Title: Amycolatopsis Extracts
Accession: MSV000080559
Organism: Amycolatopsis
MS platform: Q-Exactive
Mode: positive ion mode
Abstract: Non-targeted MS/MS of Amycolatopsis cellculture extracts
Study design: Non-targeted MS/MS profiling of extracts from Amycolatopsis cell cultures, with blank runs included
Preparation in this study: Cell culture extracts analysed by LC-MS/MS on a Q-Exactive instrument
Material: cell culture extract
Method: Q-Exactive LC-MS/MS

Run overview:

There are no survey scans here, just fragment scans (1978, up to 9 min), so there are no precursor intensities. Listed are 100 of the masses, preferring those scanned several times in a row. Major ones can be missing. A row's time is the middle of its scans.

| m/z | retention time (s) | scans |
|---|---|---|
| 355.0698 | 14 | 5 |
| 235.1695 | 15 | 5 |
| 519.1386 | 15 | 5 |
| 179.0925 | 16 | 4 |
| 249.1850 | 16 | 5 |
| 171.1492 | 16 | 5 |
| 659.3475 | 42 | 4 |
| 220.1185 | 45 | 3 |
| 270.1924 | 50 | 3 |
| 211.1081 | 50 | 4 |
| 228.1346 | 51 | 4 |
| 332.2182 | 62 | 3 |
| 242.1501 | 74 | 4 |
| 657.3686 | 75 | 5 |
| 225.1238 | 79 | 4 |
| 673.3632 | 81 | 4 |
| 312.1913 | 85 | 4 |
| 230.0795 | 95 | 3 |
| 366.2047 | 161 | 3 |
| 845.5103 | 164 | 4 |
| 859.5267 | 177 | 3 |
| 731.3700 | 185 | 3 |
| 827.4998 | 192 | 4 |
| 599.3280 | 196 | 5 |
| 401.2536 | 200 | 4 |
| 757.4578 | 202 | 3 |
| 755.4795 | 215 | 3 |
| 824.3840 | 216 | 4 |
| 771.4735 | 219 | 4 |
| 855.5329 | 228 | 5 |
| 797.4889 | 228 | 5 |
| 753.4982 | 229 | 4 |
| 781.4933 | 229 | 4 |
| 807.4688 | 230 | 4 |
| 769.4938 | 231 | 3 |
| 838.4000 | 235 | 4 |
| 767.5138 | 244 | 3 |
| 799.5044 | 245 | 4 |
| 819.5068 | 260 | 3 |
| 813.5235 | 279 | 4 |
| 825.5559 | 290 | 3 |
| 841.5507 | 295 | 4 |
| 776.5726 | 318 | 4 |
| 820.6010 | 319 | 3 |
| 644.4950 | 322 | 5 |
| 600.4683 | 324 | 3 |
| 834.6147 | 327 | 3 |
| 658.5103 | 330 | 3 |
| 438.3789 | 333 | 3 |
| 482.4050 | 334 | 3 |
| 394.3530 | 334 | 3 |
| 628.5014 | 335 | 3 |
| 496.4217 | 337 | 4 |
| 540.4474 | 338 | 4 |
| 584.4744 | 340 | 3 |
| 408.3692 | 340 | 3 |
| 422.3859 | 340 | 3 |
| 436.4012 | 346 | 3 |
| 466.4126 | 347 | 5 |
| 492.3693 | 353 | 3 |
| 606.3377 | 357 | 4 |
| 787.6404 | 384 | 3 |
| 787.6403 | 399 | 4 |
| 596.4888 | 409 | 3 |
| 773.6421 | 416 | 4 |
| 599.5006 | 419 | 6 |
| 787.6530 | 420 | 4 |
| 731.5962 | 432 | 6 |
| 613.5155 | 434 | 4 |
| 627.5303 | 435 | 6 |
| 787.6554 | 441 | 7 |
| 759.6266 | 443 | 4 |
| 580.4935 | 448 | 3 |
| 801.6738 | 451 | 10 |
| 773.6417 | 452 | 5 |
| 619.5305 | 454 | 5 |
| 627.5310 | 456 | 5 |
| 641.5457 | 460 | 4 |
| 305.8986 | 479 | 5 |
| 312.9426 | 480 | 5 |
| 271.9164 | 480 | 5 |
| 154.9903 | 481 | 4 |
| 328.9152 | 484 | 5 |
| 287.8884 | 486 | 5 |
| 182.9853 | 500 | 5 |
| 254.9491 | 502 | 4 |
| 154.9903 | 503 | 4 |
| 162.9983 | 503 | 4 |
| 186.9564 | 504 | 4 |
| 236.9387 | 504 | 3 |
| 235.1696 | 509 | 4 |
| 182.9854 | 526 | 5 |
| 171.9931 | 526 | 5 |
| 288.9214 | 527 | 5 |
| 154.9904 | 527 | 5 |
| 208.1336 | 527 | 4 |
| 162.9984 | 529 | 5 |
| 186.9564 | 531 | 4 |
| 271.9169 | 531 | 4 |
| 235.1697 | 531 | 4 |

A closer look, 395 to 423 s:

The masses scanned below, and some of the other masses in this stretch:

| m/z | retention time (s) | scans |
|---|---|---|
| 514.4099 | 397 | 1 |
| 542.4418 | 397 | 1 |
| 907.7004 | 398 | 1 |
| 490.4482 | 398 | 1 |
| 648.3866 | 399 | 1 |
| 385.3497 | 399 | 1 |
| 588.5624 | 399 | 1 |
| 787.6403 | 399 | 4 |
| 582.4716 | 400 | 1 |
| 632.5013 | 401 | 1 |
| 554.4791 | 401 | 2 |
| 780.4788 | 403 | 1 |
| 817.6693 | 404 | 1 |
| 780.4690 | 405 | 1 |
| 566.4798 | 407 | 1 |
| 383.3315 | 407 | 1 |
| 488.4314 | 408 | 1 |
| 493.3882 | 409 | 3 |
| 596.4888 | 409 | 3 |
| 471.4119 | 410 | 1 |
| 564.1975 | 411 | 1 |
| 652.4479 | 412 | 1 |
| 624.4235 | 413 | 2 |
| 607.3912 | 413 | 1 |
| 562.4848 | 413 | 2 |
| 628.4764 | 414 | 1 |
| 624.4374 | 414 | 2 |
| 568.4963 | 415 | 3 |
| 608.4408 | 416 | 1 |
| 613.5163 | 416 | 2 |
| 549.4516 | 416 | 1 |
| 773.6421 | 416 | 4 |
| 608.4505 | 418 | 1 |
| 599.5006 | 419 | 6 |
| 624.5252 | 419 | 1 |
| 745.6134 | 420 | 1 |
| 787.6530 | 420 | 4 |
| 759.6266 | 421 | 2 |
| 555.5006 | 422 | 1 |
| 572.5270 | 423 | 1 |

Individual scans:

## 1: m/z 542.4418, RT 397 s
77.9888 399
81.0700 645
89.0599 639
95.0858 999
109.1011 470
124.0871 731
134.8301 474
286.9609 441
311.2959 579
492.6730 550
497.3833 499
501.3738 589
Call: Ion formula probably C31H60NO6+.
Fragment ions: 497.3833 C29H53O6+ loss of C2H7N; 311.2959 C20H39O2+; 109.1011 C8H13+; 95.0858 C7H11+; 81.0700 C6H9+

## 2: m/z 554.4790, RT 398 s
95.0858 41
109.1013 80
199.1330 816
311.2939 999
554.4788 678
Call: Ion formula probably C33H64NO5+.
Fragment ions: 554.4788 C33H64NO5+ (precursor); 311.2939 C20H39O2+; 199.1330 C11H19O3+; 109.1013 C8H13+; 95.0858 C7H11+

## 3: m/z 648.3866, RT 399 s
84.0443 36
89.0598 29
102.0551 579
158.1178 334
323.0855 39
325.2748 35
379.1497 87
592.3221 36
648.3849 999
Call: Small ions: 158.1178 C8H16NO2+, 102.0551 C4H8NO2+, 89.0598 C4H9O2+, 84.0443 C4H6NO+. Tentative formulas, best first: C34H54N3O9+, score 0.11.

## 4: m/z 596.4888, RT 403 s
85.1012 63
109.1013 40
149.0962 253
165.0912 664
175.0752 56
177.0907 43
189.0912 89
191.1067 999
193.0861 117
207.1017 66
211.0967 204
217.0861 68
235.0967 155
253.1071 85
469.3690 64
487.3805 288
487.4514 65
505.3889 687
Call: Likely formula C35H62O6 ([M+NH4]+, ion C35H66NO6+).
Fragment ions: 487.4514 C33H59O2+; 253.1071 C13H17O5+; 235.0967 C13H15O4+; 217.0861 C13H13O3+; 211.0967 C11H15O4+; 207.1017 C12H15O3+; 193.0861 C11H13O3+; 191.1067 C12H15O2+; 189.0912 C12H13O2+; 177.0907 C11H13O2+; 175.0752 C11H11O2+; 165.0912 C10H13O2+; 149.0962 C10H13O+; 109.1013 C8H13+; 85.1012 C6H13+
Ranked candidates for C35H62O6 [M+NH4]+: CCCCCCCCCCCCCCCCCCOC(=O)CC1OC2OC3(C)CCC4C(C)CCC(C1C)C24OO3, p=0.28; CCCCCCCCCOc1c(O)c(OC(=O)O)c(CCCCC)c(CCCCC)c1OCCCCCCCCC, p=0.06; something else, p=0.66

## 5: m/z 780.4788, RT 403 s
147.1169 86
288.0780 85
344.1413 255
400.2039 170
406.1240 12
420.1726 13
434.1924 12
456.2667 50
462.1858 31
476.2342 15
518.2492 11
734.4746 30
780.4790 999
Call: Losses from the precursor: CH2O2 to 734.4746. Small ions: 147.1169 C11H15+.

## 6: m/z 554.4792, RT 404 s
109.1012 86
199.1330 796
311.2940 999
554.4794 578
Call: Ion formula probably C33H64NO5+. This ion alone may not settle the call.
Fragment ions: 554.4794 C33H64NO5+ (precursor); 311.2940 C20H39O2+; 199.1330 C11H19O3+; 109.1012 C8H13+

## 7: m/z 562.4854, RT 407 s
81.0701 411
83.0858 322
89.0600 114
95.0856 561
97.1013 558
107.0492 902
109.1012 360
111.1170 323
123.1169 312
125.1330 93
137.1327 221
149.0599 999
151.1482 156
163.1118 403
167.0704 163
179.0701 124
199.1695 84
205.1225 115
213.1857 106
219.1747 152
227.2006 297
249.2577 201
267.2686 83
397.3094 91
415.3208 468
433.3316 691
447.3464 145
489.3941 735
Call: Likely formula C35H60O4 ([M+NH4]+, ion C35H64NO4+).
Fragment ions: 489.3941 C31H53O4+ loss of C4H11N; 447.3464 C28H47O4+; 433.3316 C27H45O4+; 267.2686 C18H35O+; 249.2577 C18H33+; 227.2006 C14H27O2+; 219.1747 C15H23O+; 213.1857 C13H25O2+; 205.1225 C13H17O2+; 199.1695 C12H23O2+; 179.0701 C10H11O3+; 167.0704 C9H11O3+; 163.1118 C11H15O+; 151.1482 C11H19+; 149.0599 C9H9O2+; 137.1327 C10H17+; 125.1330 C9H17+; 123.1169 C9H15+; 111.1170 C8H15+; 109.1012 C8H13+; 107.0492 C7H7O+; 97.1013 C7H13+; 95.0856 C7H11+; 83.0858 C6H11+; 81.0701 C6H9+

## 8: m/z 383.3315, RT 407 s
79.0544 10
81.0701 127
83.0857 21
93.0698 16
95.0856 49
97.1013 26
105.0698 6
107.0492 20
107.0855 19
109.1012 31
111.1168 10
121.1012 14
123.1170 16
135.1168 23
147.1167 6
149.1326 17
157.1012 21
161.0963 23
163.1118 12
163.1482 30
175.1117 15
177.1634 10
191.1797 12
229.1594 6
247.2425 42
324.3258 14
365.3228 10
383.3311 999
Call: Likely formula C27H42O ([M+H]+, ion C27H43O+). Class: Steroids and steroid derivatives.
Fragment ions: 383.3311 C27H43O+ (precursor); 247.2425 C18H31+; 229.1594 C16H21O+; 191.1797 C14H23+; 177.1634 C13H21+; 175.1117 C12H15O+; 163.1482 C12H19+; 163.1118 C11H15O+; 161.0963 C11H13O+; 157.1012 C12H13+; 149.1326 C11H17+; 147.1167 C11H15+; 135.1168 C10H15+; 123.1170 C9H15+; 121.1012 C9H13+; 111.1168 C8H15+; 109.1012 C8H13+; 107.0855 C8H11+; 107.0492 C7H7O+; 105.0698 C8H9+; 97.1013 C7H13+; 95.0856 C7H11+; 93.0698 C7H9+; 83.0857 C6H11+; 81.0701 C6H9+; 79.0544 C6H7+
Ranked candidates: 3,5-cholestadien-7-one, CC(C)CCCC(C)C1CCC2C3C(=O)C=C4C=CCCC4(C)C3CCC12C as [M+H]+, p=0.51; CC(C)CCCC(C)C1CCC2C3=CC=C4CC(=O)CCC4(C)C3CCC21C as [M+H]+, p=0.13; 7-Oxocholesterol, CC(C)CCCC(C)C1CCC2C3C(=O)C=C4CC(O)CCC4(C)C3CCC12C as [M+H-H2O]+, p=0.04; CC(C)CCCC(C)C1CCC2C3C(C=O)=C4C=CCCC4(C)C3CCC12C as [M+H]+, p=0.04; something else, p=0.28

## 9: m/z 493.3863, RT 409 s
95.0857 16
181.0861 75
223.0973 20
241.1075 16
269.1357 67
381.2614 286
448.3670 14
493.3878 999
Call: Likely formula C28H54O5 ([M+Na]+, ion C28H54NaO5+).
Fragment ions: 493.3878 C28H54NaO5+ (precursor); 381.2614 C20H38NaO5+; 269.1357 C12H22NaO5+; 181.0861 C10H13O3+; 95.0857 C7H11+

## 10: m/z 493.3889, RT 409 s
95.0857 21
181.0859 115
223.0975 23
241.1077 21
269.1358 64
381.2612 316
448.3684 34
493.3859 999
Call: Likely formula C28H54O5 ([M+Na]+, ion C28H54NaO5+).
Fragment ions: 493.3859 C28H54NaO5+ (precursor); 381.2612 C20H38NaO5+; 269.1358 C12H22NaO5+; 181.0859 C10H13O3+; 95.0857 C7H11+

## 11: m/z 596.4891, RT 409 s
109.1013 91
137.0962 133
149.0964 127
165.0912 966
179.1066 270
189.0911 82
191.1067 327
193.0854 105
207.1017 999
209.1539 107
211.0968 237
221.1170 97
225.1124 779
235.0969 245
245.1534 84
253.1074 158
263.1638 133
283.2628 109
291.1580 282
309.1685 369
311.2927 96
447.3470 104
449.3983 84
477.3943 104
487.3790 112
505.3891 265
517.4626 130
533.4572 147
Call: Likely formula C35H62O6 ([M+NH4]+, ion C35H66NO6+).
Fragment ions: 533.4572 C34H61O4+ loss of CH5NO2; 517.4626 C34H61O3+ loss of CH5NO3; 477.3943 C30H53O4+; 449.3983 C29H53O3+; 309.1685 C17H25O5+; 291.1580 C17H23O4+; 283.2628 C18H35O2+; 263.1638 C16H23O3+; 253.1074 C13H17O5+; 245.1534 C16H21O2+; 235.0969 C13H15O4+; 225.1124 C12H17O4+; 221.1170 C13H17O3+; 211.0968 C11H15O4+; 209.1539 C13H21O2+; 207.1017 C12H15O3+; 193.0854 C11H13O3+; 191.1067 C12H15O2+; 189.0911 C12H13O2+; 179.1066 C11H15O2+; 165.0912 C10H13O2+; 149.0964 C10H13O+; 137.0962 C9H13O+; 109.1013 C8H13+

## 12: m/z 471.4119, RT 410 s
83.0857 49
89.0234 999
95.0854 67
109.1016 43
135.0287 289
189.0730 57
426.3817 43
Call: Small ions: 95.0854 C7H11+, 89.0234 C3H5O3+.

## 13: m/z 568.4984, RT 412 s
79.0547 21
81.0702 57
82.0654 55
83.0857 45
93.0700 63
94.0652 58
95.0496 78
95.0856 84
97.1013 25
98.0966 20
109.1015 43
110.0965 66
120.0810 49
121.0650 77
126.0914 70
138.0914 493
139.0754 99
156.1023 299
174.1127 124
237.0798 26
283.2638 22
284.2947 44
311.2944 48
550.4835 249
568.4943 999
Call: Composition C34H66NO5+; not identified further.
Fragment ions: 568.4943 C34H66NO5+ (precursor); 550.4835 C34H64NO4+ loss of H2O; 311.2944 C20H39O2+; 284.2947 C18H38NO+; 283.2638 C18H35O2+; 174.1127 C8H16NO3+; 156.1023 C8H14NO2+; 139.0754 C8H11O2+; 138.0914 C8H12NO+; 126.0914 C7H12NO+; 121.0650 C8H9O+; 120.0810 C8H10N+; 110.0965 C7H12N+; 109.1015 C8H13+; 98.0966 C6H12N+; 97.1013 C7H13+; 95.0856 C7H11+; 95.0496 C6H7O+; 94.0652 C6H8N+; 93.0700 C7H9+; 83.0857 C6H11+; 82.0654 C5H8N+; 81.0702 C6H9+; 79.0547 C6H7+

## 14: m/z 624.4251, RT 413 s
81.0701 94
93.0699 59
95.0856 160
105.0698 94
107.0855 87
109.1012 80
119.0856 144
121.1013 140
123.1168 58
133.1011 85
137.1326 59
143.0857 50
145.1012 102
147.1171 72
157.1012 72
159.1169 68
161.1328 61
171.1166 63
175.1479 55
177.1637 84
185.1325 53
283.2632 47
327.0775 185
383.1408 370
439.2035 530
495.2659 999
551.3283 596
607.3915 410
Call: Small ions: 171.1166 C13H15+, 161.1328 C12H17+, 159.1169 C12H15+, 157.1012 C12H13+, 147.1171 C11H15+, 145.1012 C11H13+, 143.0857 C11H11+, 137.1326 C10H17+, 133.1011 C10H13+, 123.1168 C9H15+, 121.1013 C9H13+, 119.0856 C9H11+, 109.1012 C8H13+, 107.0855 C8H11+, 105.0698 C8H9+, 95.0856 C7H11+, 93.0699 C7H9+, 81.0701 C6H9+.

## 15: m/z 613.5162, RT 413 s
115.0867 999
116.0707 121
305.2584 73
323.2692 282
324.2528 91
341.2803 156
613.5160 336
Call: Likely formula C35H68N2O6 ([M+H]+, ion C35H69N2O6+).
Fragment ions: 613.5160 C35H69N2O6+ (precursor); 341.2803 C19H37N2O3+; 324.2528 C19H34NO3+; 323.2692 C19H35N2O2+; 305.2584 C19H33N2O+; 116.0707 C5H10NO2+; 115.0867 C5H11N2O+
Ranked candidates for C35H68N2O6 [M+H]+: CCCCCCCCCCCCCC(O)CC(=O)OC(CCCCCCCCCCC)CC(=O)NC(CCCN)C(=O)O (in silico), p=0.20; something else, p=0.80

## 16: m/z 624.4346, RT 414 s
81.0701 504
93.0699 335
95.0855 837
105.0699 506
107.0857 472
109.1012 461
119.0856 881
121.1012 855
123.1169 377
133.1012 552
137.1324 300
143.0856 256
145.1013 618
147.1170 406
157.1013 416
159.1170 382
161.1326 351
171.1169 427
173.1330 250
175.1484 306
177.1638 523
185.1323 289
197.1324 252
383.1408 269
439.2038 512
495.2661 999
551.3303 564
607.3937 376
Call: Small ions: 173.1330 C13H17+, 171.1169 C13H15+, 161.1326 C12H17+, 159.1170 C12H15+, 157.1013 C12H13+, 147.1170 C11H15+, 145.1013 C11H13+, 143.0856 C11H11+, 137.1324 C10H17+, 133.1012 C10H13+, 123.1169 C9H15+, 121.1012 C9H13+, 119.0856 C9H11+, 109.1012 C8H13+, 107.0857 C8H11+, 105.0699 C8H9+, 95.0855 C7H11+, 93.0699 C7H9+, 81.0701 C6H9+. Tentative formulas, best first: C31H62NO11+, score 0.13.

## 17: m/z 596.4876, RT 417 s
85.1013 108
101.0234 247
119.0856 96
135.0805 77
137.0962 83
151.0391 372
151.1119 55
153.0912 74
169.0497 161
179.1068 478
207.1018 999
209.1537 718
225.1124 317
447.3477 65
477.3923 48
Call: Likely formula C35H62O6 ([M+NH4]+, ion C35H66NO6+).
Fragment ions: 477.3923 C30H53O4+; 225.1124 C12H17O4+; 209.1537 C13H21O2+; 207.1018 C12H15O3+; 179.1068 C11H15O2+; 169.0497 C8H9O4+; 153.0912 C9H13O2+; 151.1119 C10H15O+; 151.0391 C8H7O3+; 137.0962 C9H13O+; 135.0805 C9H11O+; 119.0856 C9H11+; 101.0234 C4H5O3+; 85.1013 C6H13+

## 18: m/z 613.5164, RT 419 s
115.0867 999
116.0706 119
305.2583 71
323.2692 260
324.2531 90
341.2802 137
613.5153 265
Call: Likely formula C35H68N2O6 ([M+H]+, ion C35H69N2O6+). Class: Carboxylic acids and derivatives.
Fragment ions: 613.5153 C35H69N2O6+ (precursor); 341.2802 C19H37N2O3+; 324.2531 C19H34NO3+; 323.2692 C19H35N2O2+; 305.2583 C19H33N2O+; 116.0706 C5H10NO2+; 115.0867 C5H11N2O+
Ranked candidates for C35H68N2O6 [M+H]+: CCCCCCCCCCCCCC(O)CC(=O)OC(CCCCCCCCCCC)CC(=O)NC(CCCN)C(=O)O (in silico), p=0.20; something else, p=0.80

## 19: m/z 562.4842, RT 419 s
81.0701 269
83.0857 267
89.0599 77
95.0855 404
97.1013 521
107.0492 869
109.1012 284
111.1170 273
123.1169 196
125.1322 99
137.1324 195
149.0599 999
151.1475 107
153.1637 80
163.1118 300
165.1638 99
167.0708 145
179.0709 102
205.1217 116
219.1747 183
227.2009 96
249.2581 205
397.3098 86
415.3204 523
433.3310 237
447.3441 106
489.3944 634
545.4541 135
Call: Likely formula C35H60O4 ([M+NH4]+, ion C35H64NO4+).
Fragment ions: 545.4541 C35H61O4+ loss of NH3; 489.3944 C31H53O4+ loss of C4H11N; 433.3310 C27H45O4+; 249.2581 C18H33+; 227.2009 C14H27O2+; 219.1747 C15H23O+; 205.1217 C13H17O2+; 179.0709 C10H11O3+; 167.0708 C9H11O3+; 165.1638 C12H21+; 163.1118 C11H15O+; 153.1637 C11H21+; 151.1475 C11H19+; 149.0599 C9H9O2+; 137.1324 C10H17+; 125.1322 C9H17+; 123.1169 C9H15+; 111.1170 C8H15+; 109.1012 C8H13+; 107.0492 C7H7O+; 97.1013 C7H13+; 95.0855 C7H11+; 83.0857 C6H11+; 81.0701 C6H9+

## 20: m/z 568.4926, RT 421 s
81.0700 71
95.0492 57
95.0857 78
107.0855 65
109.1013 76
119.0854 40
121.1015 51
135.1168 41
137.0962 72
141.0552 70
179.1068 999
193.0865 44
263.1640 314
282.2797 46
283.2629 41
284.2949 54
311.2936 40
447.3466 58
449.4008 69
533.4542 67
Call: Ion formula probably C34H66NO5+.
Fragment ions: 533.4542 C34H61O4+ loss of H2O + NH3; 449.4008 C29H53O3+; 311.2936 C20H39O2+; 284.2949 C18H38NO+; 283.2629 C18H35O2+; 282.2797 C18H36NO+; 263.1640 C16H23O3+; 193.0865 C11H13O3+; 179.1068 C11H15O2+; 141.0552 C7H9O3+; 137.0962 C9H13O+; 135.1168 C10H15+; 121.1015 C9H13+; 119.0854 C9H11+; 109.1013 C8H13+; 107.0855 C8H11+; 95.0857 C7H11+; 95.0492 C6H7O+; 81.0700 C6H9+

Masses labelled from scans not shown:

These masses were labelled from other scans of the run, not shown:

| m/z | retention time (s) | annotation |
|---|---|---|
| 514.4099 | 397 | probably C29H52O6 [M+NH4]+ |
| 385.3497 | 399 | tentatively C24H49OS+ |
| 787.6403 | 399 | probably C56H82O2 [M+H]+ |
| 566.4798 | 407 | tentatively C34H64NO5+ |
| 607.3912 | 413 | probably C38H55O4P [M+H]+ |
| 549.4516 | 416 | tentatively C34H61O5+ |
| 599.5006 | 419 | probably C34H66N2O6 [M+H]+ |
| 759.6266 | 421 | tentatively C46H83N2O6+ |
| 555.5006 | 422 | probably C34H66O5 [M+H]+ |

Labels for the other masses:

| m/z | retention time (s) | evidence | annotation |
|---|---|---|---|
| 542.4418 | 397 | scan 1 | tentatively C31H60NO6+ |
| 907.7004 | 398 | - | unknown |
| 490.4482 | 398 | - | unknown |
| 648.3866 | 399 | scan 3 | unknown |
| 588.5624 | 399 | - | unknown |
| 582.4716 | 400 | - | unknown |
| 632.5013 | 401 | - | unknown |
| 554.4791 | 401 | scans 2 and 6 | tentatively C33H64NO5+ |
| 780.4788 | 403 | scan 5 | unknown |
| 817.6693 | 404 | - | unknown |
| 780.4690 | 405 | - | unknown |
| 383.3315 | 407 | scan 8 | probably C27H42O [M+H]+ |
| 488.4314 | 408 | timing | probably [M+NH4]+ of the molecule that gives 493.3882 (C28H54O5) |
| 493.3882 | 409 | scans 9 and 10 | probably C28H54O5 [M+Na]+ |
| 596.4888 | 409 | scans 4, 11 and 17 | probably C35H62O6 [M+NH4]+ |
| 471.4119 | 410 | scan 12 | unknown |
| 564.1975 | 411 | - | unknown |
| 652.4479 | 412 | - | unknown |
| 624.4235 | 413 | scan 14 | unknown |
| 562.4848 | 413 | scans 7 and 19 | probably C35H60O4 [M+NH4]+ |
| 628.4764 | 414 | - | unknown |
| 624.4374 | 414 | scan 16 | unknown |
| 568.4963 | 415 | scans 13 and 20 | C34H66NO5+ |
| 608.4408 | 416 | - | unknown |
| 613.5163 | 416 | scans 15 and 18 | probably C35H68N2O6 [M+H]+ |
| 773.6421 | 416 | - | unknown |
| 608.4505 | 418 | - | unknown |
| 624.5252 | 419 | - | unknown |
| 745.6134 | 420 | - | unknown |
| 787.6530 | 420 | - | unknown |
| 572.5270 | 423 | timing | probably [M+NH4]+ of the molecule that gives 555.5006 (C34H66O5) |

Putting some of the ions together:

- At 409 s, 2 masses probably come from one molecule, C28H54O5: 493.3882 [M+Na]+ and 488.4314 [M+NH4]+.
- At 422 s, 2 masses probably come from one molecule, C34H66O5: 555.5006 [M+H]+ and 572.5270 [M+NH4]+.